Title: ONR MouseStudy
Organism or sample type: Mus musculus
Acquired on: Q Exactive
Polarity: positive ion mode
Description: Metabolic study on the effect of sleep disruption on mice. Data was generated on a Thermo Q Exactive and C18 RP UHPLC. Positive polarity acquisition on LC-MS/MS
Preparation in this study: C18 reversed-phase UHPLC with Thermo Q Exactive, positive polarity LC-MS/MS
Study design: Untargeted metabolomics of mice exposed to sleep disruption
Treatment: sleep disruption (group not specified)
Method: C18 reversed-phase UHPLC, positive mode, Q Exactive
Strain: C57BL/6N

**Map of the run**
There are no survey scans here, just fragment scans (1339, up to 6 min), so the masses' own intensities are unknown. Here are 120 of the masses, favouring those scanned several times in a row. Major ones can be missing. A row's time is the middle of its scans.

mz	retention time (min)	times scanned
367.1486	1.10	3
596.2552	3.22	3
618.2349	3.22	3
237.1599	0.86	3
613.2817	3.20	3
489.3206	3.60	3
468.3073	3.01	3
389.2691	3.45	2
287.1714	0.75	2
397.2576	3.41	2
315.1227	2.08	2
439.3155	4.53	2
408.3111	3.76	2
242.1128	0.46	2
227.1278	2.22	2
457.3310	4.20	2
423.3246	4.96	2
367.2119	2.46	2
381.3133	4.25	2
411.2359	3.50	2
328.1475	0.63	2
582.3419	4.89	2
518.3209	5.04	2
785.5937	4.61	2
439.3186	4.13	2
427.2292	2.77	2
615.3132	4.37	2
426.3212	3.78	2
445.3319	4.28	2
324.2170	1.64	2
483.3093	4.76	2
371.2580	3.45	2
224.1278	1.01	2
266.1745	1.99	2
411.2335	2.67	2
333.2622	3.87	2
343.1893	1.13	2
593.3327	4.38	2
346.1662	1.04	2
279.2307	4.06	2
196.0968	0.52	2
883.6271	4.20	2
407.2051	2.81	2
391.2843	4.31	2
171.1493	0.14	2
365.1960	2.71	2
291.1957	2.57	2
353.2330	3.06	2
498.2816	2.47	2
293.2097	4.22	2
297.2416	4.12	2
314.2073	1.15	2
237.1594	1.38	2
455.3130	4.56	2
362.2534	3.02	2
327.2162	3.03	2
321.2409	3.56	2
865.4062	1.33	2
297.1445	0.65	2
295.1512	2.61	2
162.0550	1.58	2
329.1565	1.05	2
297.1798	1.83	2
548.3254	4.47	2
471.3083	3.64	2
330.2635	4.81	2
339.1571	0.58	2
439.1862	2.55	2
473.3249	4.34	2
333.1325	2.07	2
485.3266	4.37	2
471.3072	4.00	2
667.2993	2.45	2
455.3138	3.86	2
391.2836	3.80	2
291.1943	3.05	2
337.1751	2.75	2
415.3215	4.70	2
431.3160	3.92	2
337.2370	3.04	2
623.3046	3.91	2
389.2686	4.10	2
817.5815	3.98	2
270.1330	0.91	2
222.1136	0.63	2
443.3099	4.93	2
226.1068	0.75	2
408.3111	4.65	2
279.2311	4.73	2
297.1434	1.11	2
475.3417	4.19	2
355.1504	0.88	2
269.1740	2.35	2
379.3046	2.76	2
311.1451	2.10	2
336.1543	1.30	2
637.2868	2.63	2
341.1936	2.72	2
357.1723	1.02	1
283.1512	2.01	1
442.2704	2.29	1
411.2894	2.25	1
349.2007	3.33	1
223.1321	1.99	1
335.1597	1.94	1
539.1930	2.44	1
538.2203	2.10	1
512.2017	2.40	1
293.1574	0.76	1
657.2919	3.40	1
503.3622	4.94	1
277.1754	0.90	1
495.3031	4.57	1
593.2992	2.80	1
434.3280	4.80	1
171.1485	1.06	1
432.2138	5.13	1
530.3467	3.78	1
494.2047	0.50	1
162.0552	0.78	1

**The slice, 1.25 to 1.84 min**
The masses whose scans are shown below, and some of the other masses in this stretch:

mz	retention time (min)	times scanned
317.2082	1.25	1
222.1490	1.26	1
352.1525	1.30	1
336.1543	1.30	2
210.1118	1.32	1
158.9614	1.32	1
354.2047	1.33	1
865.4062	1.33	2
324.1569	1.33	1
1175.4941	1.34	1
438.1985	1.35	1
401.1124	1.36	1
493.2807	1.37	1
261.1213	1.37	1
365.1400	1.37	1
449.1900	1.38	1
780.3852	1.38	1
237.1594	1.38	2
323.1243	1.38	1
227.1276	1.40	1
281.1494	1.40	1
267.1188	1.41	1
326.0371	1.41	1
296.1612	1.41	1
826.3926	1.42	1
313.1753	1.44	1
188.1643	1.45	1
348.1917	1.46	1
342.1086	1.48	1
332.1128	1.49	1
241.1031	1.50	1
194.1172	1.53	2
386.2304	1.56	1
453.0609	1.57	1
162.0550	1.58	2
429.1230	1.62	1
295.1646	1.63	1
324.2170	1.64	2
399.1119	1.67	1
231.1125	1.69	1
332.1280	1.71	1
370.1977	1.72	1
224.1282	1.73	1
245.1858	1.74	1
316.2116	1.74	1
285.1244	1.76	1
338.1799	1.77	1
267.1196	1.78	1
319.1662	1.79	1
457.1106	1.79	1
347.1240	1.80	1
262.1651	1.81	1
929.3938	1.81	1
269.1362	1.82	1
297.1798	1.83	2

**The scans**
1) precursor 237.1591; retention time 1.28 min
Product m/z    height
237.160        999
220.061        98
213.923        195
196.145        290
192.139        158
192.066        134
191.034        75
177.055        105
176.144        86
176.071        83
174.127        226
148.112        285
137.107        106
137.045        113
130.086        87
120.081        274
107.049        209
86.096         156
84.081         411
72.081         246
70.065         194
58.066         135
Likely formula C13H20N2O2 ([M+H]+, ion C13H21N2O2+). A better scan would help confirm this. Confidence 0.71.
Structure candidates for C13H20N2O2 [M+H]+, most likely first: N-(4-aminobutyl)-3-(4-hydroxyphenyl)propanimidic acid, NCCCCNC(=O)CCc1ccc(O)cc1 (0.34); something else (0.66)
Fragment ions: 237.160 = precursor; 192.139 = C12H18NO+; 176.144 = C12H18N+; 174.127 = C12H16N+; 148.112 = C10H14N+; 137.107 = C8H13N2+; 130.086 = C6H12NO2+; 120.081 = C8H10N+; 107.049 = C7H7O+; 86.096 = C5H12N+; 84.081 = C5H10N+; 72.081 = C4H10N+; 70.065 = C4H8N+; 58.066 = C3H8N+

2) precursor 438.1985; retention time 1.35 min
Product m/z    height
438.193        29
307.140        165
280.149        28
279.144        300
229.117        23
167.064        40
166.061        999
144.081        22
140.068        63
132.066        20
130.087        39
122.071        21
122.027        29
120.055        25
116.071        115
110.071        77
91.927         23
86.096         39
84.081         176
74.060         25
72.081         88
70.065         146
Tentative composition C18H32NO11+. A better scan would help confirm this.

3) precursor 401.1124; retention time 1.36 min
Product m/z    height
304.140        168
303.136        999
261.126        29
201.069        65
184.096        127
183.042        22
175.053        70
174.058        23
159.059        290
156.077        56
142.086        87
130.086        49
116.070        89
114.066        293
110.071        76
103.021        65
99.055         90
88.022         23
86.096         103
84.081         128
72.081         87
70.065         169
[M+H]+ of C13H25N2O8PS; best candidate, uncertain: S-acetylphosphopantotheine, CC(=O)SCCNC(=O)CCNC(=O)C(O)C(C)(C)COP(=O)(O)O. Confidence 0.64. Class: Carboxylic acids and derivatives.
Structure candidates for C13H25N2O8PS [M+H]+, most likely first: S-acetylphosphopantotheine, CC(=O)SCCNC(=O)CCNC(=O)C(O)C(C)(C)COP(=O)(O)O (0.64); something else (0.36)
Fragment ions: 303.136 = C13H23N2O4S+; 201.069 = C8H13N2O2S+; 184.096 = C9H14NO3+; 175.053 = C6H11N2O2S+; 159.059 = C6H11N2OS+; 142.086 = C7H12NO2+; 130.086 = C6H12NO2+; 103.021 = C4H7OS+; 99.055 = C4H7N2O+; 86.096 = C5H12N+; 84.081 = C5H10N+; 72.081 = C4H10N+; 70.065 = C4H8N+

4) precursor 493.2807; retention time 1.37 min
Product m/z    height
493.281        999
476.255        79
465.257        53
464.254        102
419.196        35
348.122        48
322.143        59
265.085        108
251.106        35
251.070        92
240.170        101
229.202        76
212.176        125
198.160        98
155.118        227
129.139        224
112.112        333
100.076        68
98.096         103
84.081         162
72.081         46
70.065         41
Tentatively O=C1C2c3cc(ccc3OC2c2ccc(O)cc2)C2CC(O)=NCCCN1CCCCNCCCN2 or a related isomer (C28H36N4O4, [M+H]+). Confidence 0.52.
Structure candidates for C28H36N4O4 [M+H]+, most likely first: O=C1C2c3cc(ccc3OC2c2ccc(O)cc2)C2CC(O)=NCCCN1CCCCNCCCN2 (0.36); O=C1CC2NCCCNCCCCN(CCCN1)C(=O)C1c3c(cccc32)OC1c1ccc(O)cc1 (0.12); O=C1CC2NCCCNCCCCN(CCCN1)C(=O)C=Cc1ccc(O)c(c1)Oc1ccc2cc1 (0.09); O=C1CC2NCCCCNCCCN(CCCN1)C(=O)C1c3cc2ccc3OC1c1ccc(O)cc1 (0.06); something else (0.37)
Fragment ions: 493.281 = precursor; 476.255 = C28H34N3O4+; 464.254 = C27H34N3O4+; 419.196 = C25H27N2O4+; 348.122 = C21H18NO4+; 322.143 = C20H20NO3+; 265.085 = C17H13O3+; 251.106 = C17H15O2+; 251.070 = C16H11O3+; 240.170 = C12H22N3O2+; 229.202 = C11H25N4O+; 212.176 = C11H22N3O+; 198.160 = C10H20N3O+; 155.118 = C8H15N2O+; 129.139 = C7H17N2+; 112.112 = C7H14N+; 100.076 = C5H10NO+; 98.096 = C6H12N+; 84.081 = C5H10N+; 72.081 = C4H10N+; 70.065 = C4H8N+

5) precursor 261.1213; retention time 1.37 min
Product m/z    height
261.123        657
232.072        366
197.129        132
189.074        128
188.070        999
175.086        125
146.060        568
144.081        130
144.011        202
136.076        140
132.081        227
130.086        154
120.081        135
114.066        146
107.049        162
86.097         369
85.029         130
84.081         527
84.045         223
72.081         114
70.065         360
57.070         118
Likely formula C14H16N2O3 ([M+H]+, ion C14H17N2O3+). Confidence 0.90.
Structure candidates for C14H16N2O3 [M+H]+, most likely first: 3-(1H-indol-3-yl)-2-(propanoylamino)propanoic acid, CCC(=O)NC(Cc1c[nH]c2ccccc12)C(=O)O (in silico) (0.06); cyclo(tyrosyl-prolyl), O=C1NC(Cc2ccc(O)cc2)C(=O)N2CCCC12 (0.05); something else (0.89)
Fragment ions: 261.123 = precursor; 188.070 = C11H10NO2+; 175.086 = C10H11N2O+; 146.060 = C9H8NO+; 144.081 = C10H10N+; 136.076 = C8H10NO+; 132.081 = C9H10N+; 130.086 = C6H12NO2+; 120.081 = C8H10N+; 107.049 = C7H7O+; 86.097 = C5H12N+; 85.029 = C4H5O2+; 84.081 = C5H10N+; 84.045 = C4H6NO+; 72.081 = C4H10N+; 70.065 = C4H8N+; 57.070 = C4H9+

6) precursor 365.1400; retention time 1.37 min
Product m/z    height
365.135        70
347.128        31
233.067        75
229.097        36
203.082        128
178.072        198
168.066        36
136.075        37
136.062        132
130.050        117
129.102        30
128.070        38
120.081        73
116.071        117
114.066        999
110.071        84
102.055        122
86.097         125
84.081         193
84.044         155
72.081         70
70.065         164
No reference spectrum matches. No confident formula. Fragments with one fitting formula: 130.050 C5H8NO3+, 120.081 C8H10N+, 116.071 C5H10NO2+, 102.055 C4H8NO2+, 86.097 C5H12N+, 84.081 C5H10N+, 84.044 C4H6NO+, 72.081 C4H10N+, 70.065 C4H8N+. Commonly read as 84.081 (lysine or pipecolate immonium), 84.044 (glutamate or glutamine fragment), 70.065 (proline immonium), though other structures fit.

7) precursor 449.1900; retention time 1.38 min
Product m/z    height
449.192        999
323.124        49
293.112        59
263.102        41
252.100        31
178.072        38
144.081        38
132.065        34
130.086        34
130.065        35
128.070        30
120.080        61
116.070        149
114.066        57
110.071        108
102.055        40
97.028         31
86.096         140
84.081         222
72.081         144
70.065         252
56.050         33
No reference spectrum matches. No confident formula. Fragments with one fitting formula: 144.081 C10H10N+, 132.065 C5H10NO3+, 130.065 C9H8N+, 120.080 C8H10N+, 116.070 C5H10NO2+, 102.055 C4H8NO2+, 86.096 C5H12N+, 84.081 C5H10N+, 72.081 C4H10N+, 70.065 C4H8N+, 56.050 C3H6N+. Commonly read as 120.080 (phenylalanine immonium), 86.096 (leucine or isoleucine immonium), 84.081 (lysine or pipecolate immonium), though other structures fit.

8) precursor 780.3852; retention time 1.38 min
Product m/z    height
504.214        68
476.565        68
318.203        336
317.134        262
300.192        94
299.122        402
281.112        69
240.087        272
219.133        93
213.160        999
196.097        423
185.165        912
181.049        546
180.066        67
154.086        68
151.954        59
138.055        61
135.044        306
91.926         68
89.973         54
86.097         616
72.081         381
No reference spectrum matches. No confident formula. Fragments with one fitting formula: 86.097 C5H12N+, 72.081 C4H10N+. Commonly read as 86.097 (leucine or isoleucine immonium), though other structures fit.

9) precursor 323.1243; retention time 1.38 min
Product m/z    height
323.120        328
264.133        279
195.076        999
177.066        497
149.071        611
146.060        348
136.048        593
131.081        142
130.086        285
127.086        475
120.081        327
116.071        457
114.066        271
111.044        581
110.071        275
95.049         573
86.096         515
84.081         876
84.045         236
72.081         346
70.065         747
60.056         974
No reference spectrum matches. Candidate ion formulas, none certain: C16H15N6O2+, score 0.12. Mass differences fit C6H10O4 to 177.066. Fragments with one fitting formula: 131.081 C5H11N2O2+, 120.081 C8H10N+, 116.071 C5H10NO2+, 86.096 C5H12N+, 84.081 C5H10N+, 84.045 C4H6NO+, 72.081 C4H10N+, 70.065 C4H8N+. Commonly read as 120.081 (phenylalanine immonium), 86.096 (leucine or isoleucine immonium), 84.081 (lysine or pipecolate immonium), though other structures fit.

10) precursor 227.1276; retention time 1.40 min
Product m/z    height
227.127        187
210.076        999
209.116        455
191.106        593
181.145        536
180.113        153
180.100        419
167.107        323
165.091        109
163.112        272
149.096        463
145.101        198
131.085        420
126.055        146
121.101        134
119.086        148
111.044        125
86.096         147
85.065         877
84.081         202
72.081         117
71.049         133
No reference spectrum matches. No confident formula. Mass differences fit H2O to 209.116, 2 H2O to 191.106, C2H4O2 to 167.107, CH2O2 + H2O to 163.112. Fragments with one fitting formula: 119.086 C9H11+, 86.096 C5H12N+, 84.081 C5H10N+, 72.081 C4H10N+. Commonly read as 84.081 (lysine or pipecolate immonium), though other structures fit.

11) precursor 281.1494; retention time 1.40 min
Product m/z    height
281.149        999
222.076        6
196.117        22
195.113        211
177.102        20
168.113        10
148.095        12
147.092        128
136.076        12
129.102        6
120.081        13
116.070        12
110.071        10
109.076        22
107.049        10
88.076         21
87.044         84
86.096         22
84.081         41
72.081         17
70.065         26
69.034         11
Tentative composition C14H21N2O4+. Confidence 0.82.
Fragment ions: 281.149 = precursor; 195.113 = C10H15N2O2+; 177.102 = C10H13N2O+; 147.092 = C9H11N2+; 136.076 = C8H10NO+; 120.081 = C8H10N+; 116.070 = C5H10NO2+; 109.076 = C6H9N2+; 107.049 = C7H7O+; 88.076 = C4H10NO+; 87.044 = C4H7O2+; 86.096 = C5H12N+; 84.081 = C5H10N+; 72.081 = C4H10N+; 70.065 = C4H8N+; 69.034 = C4H5O+

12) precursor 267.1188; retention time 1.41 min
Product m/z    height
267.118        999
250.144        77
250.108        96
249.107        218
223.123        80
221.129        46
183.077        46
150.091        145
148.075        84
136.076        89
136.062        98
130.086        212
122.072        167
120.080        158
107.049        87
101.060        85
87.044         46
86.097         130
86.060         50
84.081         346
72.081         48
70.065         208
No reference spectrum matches. Candidate ion formulas, none certain: C9H19N2O7+, score 0.44. Fragments with one fitting formula: 87.044 C4H7O2+, 86.060 C4H8NO+, 72.081 C4H10N+, 70.065 C4H8N+. Commonly read as 70.065 (proline immonium), though other structures fit.

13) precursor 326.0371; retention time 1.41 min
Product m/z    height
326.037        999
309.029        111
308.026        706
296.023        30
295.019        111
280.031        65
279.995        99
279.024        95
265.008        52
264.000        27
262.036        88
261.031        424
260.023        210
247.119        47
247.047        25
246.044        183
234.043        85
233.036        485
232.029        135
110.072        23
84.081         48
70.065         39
Likely Urothion, CSc1c(C(O)CO)sc2nc3nc(N)[nH]c(=O)c3nc12 (C11H11N5O3S2, [M+H]+). Confidence 0.77.
Structure candidates for C11H11N5O3S2 [M+H]+, most likely first: Urothion, CSc1c(C(O)CO)sc2nc3nc(N)[nH]c(=O)c3nc12 (0.77); something else (0.23)
Fragment ions: 326.037 = precursor; 308.026 = C11H10N5O2S2+; 295.019 = C10H9N5O2S2+•; 280.031 = C10H10N5OS2+; 279.995 = C9H6N5O2S2+; 279.024 = C10H9N5OS2+•; 261.031 = C10H7N5O2S+•; 260.023 = C10H6N5O2S+; 246.044 = C10H8N5OS+; 232.029 = C9H6N5OS+; 70.065 = C4H8N+

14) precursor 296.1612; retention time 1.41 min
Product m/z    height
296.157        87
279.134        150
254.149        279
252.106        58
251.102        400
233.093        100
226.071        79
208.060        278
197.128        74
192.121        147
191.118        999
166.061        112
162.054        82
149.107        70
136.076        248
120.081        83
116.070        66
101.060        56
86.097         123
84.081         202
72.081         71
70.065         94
Likely formula C14H18N2O4 ([M+NH4]+, ion C14H22N3O4+). Confidence 0.78.
Fragment ions: 296.157 = precursor; 279.134 = C14H19N2O4+; 254.149 = C12H20N3O3+; 251.102 = C12H15N2O4+; 233.093 = C12H13N2O3+; 208.060 = C10H10NO4+; 197.128 = C10H17N2O2+; 191.118 = C11H15N2O+; 166.061 = C7H8N3O2+; 162.054 = C9H8NO2+; 149.107 = C9H13N2+; 136.076 = C8H10NO+; 120.081 = C8H10N+; 116.070 = C5H10NO2+; 101.060 = C5H9O2+; 86.097 = C5H12N+; 84.081 = C5H10N+; 72.081 = C4H10N+; 70.065 = C4H8N+

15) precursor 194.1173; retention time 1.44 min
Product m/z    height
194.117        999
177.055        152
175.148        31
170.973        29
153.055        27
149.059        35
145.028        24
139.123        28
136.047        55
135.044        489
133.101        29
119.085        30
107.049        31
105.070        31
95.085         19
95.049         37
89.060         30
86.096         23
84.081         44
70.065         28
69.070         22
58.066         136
Likely formula C11H15NO2 ([M+H]+, ion C11H16NO2+). Confidence 0.86.
Fragment ions: 194.117 = precursor; 149.059 = C9H9O2+; 135.044 = C8H7O2+; 119.085 = C9H11+; 107.049 = C7H7O+; 105.070 = C8H9+; 95.049 = C6H7O+; 86.096 = C5H12N+; 84.081 = C5H10N+; 70.065 = C4H8N+; 69.070 = C5H9+; 58.066 = C3H8N+

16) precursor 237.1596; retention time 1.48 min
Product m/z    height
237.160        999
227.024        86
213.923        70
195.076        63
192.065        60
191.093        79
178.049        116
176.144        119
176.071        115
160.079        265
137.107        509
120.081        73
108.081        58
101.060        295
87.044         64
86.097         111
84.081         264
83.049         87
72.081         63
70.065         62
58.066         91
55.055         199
Tentative composition C13H21N2O2+. Confidence 0.85.
Fragment ions: 237.160 = precursor; 176.144 = C12H18N+; 137.107 = C8H13N2+; 120.081 = C8H10N+; 108.081 = C7H10N+; 101.060 = C5H9O2+; 87.044 = C4H7O2+; 86.097 = C5H12N+; 84.081 = C5H10N+; 83.049 = C5H7O+; 72.081 = C4H10N+; 70.065 = C4H8N+; 58.066 = C3H8N+; 55.055 = C4H7+

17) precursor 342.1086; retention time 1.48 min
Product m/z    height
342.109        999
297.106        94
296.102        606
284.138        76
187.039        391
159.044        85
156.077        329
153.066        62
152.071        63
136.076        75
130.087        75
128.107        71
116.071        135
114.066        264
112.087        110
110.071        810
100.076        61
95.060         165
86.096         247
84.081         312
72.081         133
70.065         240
Likely formula C17H15N3O5 ([M+H]+, ion C17H16N3O5+). Confidence 0.73.
Fragment ions: 342.109 = precursor; 296.102 = C16H14N3O3+; 187.039 = C11H7O3+; 159.044 = C10H7O2+; 156.077 = C6H10N3O2+; 153.066 = C7H9N2O2+; 152.071 = C8H10NO2+; 136.076 = C8H10NO+; 116.071 = C5H10NO2+; 114.066 = C4H8N3O+; 112.087 = C5H10N3+; 110.071 = C5H8N3+; 100.076 = C5H10NO+; 95.060 = C5H7N2+; 84.081 = C5H10N+; 70.065 = C4H8N+

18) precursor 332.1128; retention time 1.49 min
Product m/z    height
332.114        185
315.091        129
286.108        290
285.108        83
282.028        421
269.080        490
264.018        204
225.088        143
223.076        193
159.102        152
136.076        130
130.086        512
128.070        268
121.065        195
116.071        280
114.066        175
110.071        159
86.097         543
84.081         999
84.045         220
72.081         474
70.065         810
Likely formula C17H17NO6 ([M+H]+, ion C17H18NO6+). Confidence 0.74.
Fragment ions: 332.114 = precursor; 286.108 = C16H16NO4+; 269.080 = C16H13O4+; 223.076 = C15H11O2+; 136.076 = C8H10NO+; 130.086 = C6H12NO2+; 128.070 = C6H10NO2+; 121.065 = C8H9O+; 116.071 = C5H10NO2+; 86.097 = C5H12N+; 84.081 = C5H10N+; 84.045 = C4H6NO+; 72.081 = C4H10N+; 70.065 = C4H8N+

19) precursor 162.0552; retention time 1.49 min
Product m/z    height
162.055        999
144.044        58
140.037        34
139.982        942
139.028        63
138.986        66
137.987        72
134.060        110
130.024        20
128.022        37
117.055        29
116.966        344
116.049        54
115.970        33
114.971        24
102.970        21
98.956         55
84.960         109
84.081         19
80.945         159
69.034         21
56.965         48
Ion formula C9H8NO2+; adduct and structure open. May be an in-source fragment. Some main peaks are unassigned, so the spectrum may be mixed.

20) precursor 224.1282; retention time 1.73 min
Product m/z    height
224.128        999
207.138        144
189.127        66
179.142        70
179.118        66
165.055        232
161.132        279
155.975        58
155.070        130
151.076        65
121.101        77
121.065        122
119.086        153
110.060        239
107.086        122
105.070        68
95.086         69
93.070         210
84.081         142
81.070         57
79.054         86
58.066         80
Tentative composition C12H18NO3+. Confidence 0.78.
Fragment ions: 224.128 = precursor; 165.055 = C9H9O3+; 155.070 = C8H11O3+; 151.076 = C9H11O2+; 121.065 = C8H9O+; 119.086 = C9H11+; 110.060 = C6H8NO+; 107.086 = C8H11+; 105.070 = C8H9+; 95.086 = C7H11+; 93.070 = C7H9+; 84.081 = C5H10N+; 81.070 = C6H9+; 79.054 = C6H7+; 58.066 = C3H8N+

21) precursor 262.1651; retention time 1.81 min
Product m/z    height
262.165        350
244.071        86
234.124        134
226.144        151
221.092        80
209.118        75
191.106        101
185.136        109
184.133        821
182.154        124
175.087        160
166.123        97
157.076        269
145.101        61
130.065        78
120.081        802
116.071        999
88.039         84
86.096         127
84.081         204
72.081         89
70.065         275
Likely formula C12H23NO5 ([M+H]+, ion C12H24NO5+). Confidence 0.76.
Fragment ions: 262.165 = precursor; 226.144 = C12H20NO3+; 209.118 = C12H17O3+; 191.106 = C12H15O2+; 184.133 = C10H18NO2+; 182.154 = C11H20NO+; 166.123 = C10H16NO+; 130.065 = C9H8N+; 120.081 = C8H10N+; 116.071 = C5H10NO2+; 88.039 = C3H6NO2+; 86.096 = C5H12N+; 84.081 = C5H10N+; 72.081 = C4H10N+; 70.065 = C4H8N+

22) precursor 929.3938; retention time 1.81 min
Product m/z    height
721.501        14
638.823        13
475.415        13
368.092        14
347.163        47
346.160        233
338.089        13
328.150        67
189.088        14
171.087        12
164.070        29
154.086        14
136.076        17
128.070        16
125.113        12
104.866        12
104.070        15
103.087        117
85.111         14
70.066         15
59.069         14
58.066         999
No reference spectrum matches. No confident formula. Fragments with one fitting formula: 103.087 C4H11N2O+, 58.066 C3H8N+.

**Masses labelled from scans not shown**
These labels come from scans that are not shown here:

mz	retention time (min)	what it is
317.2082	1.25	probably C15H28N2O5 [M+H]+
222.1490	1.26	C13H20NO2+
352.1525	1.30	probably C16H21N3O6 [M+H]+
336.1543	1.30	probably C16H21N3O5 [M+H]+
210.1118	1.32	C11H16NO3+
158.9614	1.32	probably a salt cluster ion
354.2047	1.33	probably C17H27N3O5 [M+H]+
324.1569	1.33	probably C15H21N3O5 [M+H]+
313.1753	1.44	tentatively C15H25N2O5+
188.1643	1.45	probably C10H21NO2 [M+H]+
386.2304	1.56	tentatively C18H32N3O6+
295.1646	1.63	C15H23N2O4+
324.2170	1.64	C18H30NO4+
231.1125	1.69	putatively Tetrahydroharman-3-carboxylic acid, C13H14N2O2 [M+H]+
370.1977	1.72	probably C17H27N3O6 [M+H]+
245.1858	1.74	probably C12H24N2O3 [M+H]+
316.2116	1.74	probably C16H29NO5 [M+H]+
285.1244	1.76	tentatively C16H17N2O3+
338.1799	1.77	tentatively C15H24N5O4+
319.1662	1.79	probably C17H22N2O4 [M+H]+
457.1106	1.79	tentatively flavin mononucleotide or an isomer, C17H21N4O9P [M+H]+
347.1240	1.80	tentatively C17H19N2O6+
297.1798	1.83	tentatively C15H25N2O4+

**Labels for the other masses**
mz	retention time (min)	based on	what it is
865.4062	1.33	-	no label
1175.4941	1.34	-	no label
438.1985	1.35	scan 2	tentatively C18H32NO11+
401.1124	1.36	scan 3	tentatively S-acetylphosphopantotheine, C13H25N2O8PS [M+H]+
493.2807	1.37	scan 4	tentatively O=C1C2c3cc(ccc3OC2c2ccc(O)cc2)C2CC(O)=NCCCN1CCCCNCCCN2 or an isomer, C28H36N4O4 [M+H]+
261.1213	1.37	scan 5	probably C14H16N2O3 [M+H]+
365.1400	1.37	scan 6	no label
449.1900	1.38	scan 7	no label
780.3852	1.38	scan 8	no label
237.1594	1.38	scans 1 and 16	probably C13H20N2O2 [M+H]+
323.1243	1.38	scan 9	no label
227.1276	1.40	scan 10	no label
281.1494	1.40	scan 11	tentatively C14H21N2O4+
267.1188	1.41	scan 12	no label
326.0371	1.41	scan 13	likely Urothion, C11H11N5O3S2 [M+H]+
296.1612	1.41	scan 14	probably C14H18N2O4 [M+NH4]+
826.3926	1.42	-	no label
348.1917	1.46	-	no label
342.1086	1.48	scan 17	probably C17H15N3O5 [M+H]+
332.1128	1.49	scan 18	probably C17H17NO6 [M+H]+
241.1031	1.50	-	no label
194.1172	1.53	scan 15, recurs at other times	probably C11H15NO2 [M+H]+ (perhaps background, or a peak's tail)
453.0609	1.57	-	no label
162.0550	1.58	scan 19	probably C9H8NO2+ (the spectrum may be mixed)
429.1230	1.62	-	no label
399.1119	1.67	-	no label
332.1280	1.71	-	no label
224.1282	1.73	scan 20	tentatively C12H18NO3+
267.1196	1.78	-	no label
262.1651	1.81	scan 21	probably C12H23NO5 [M+H]+
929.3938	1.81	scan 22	no label
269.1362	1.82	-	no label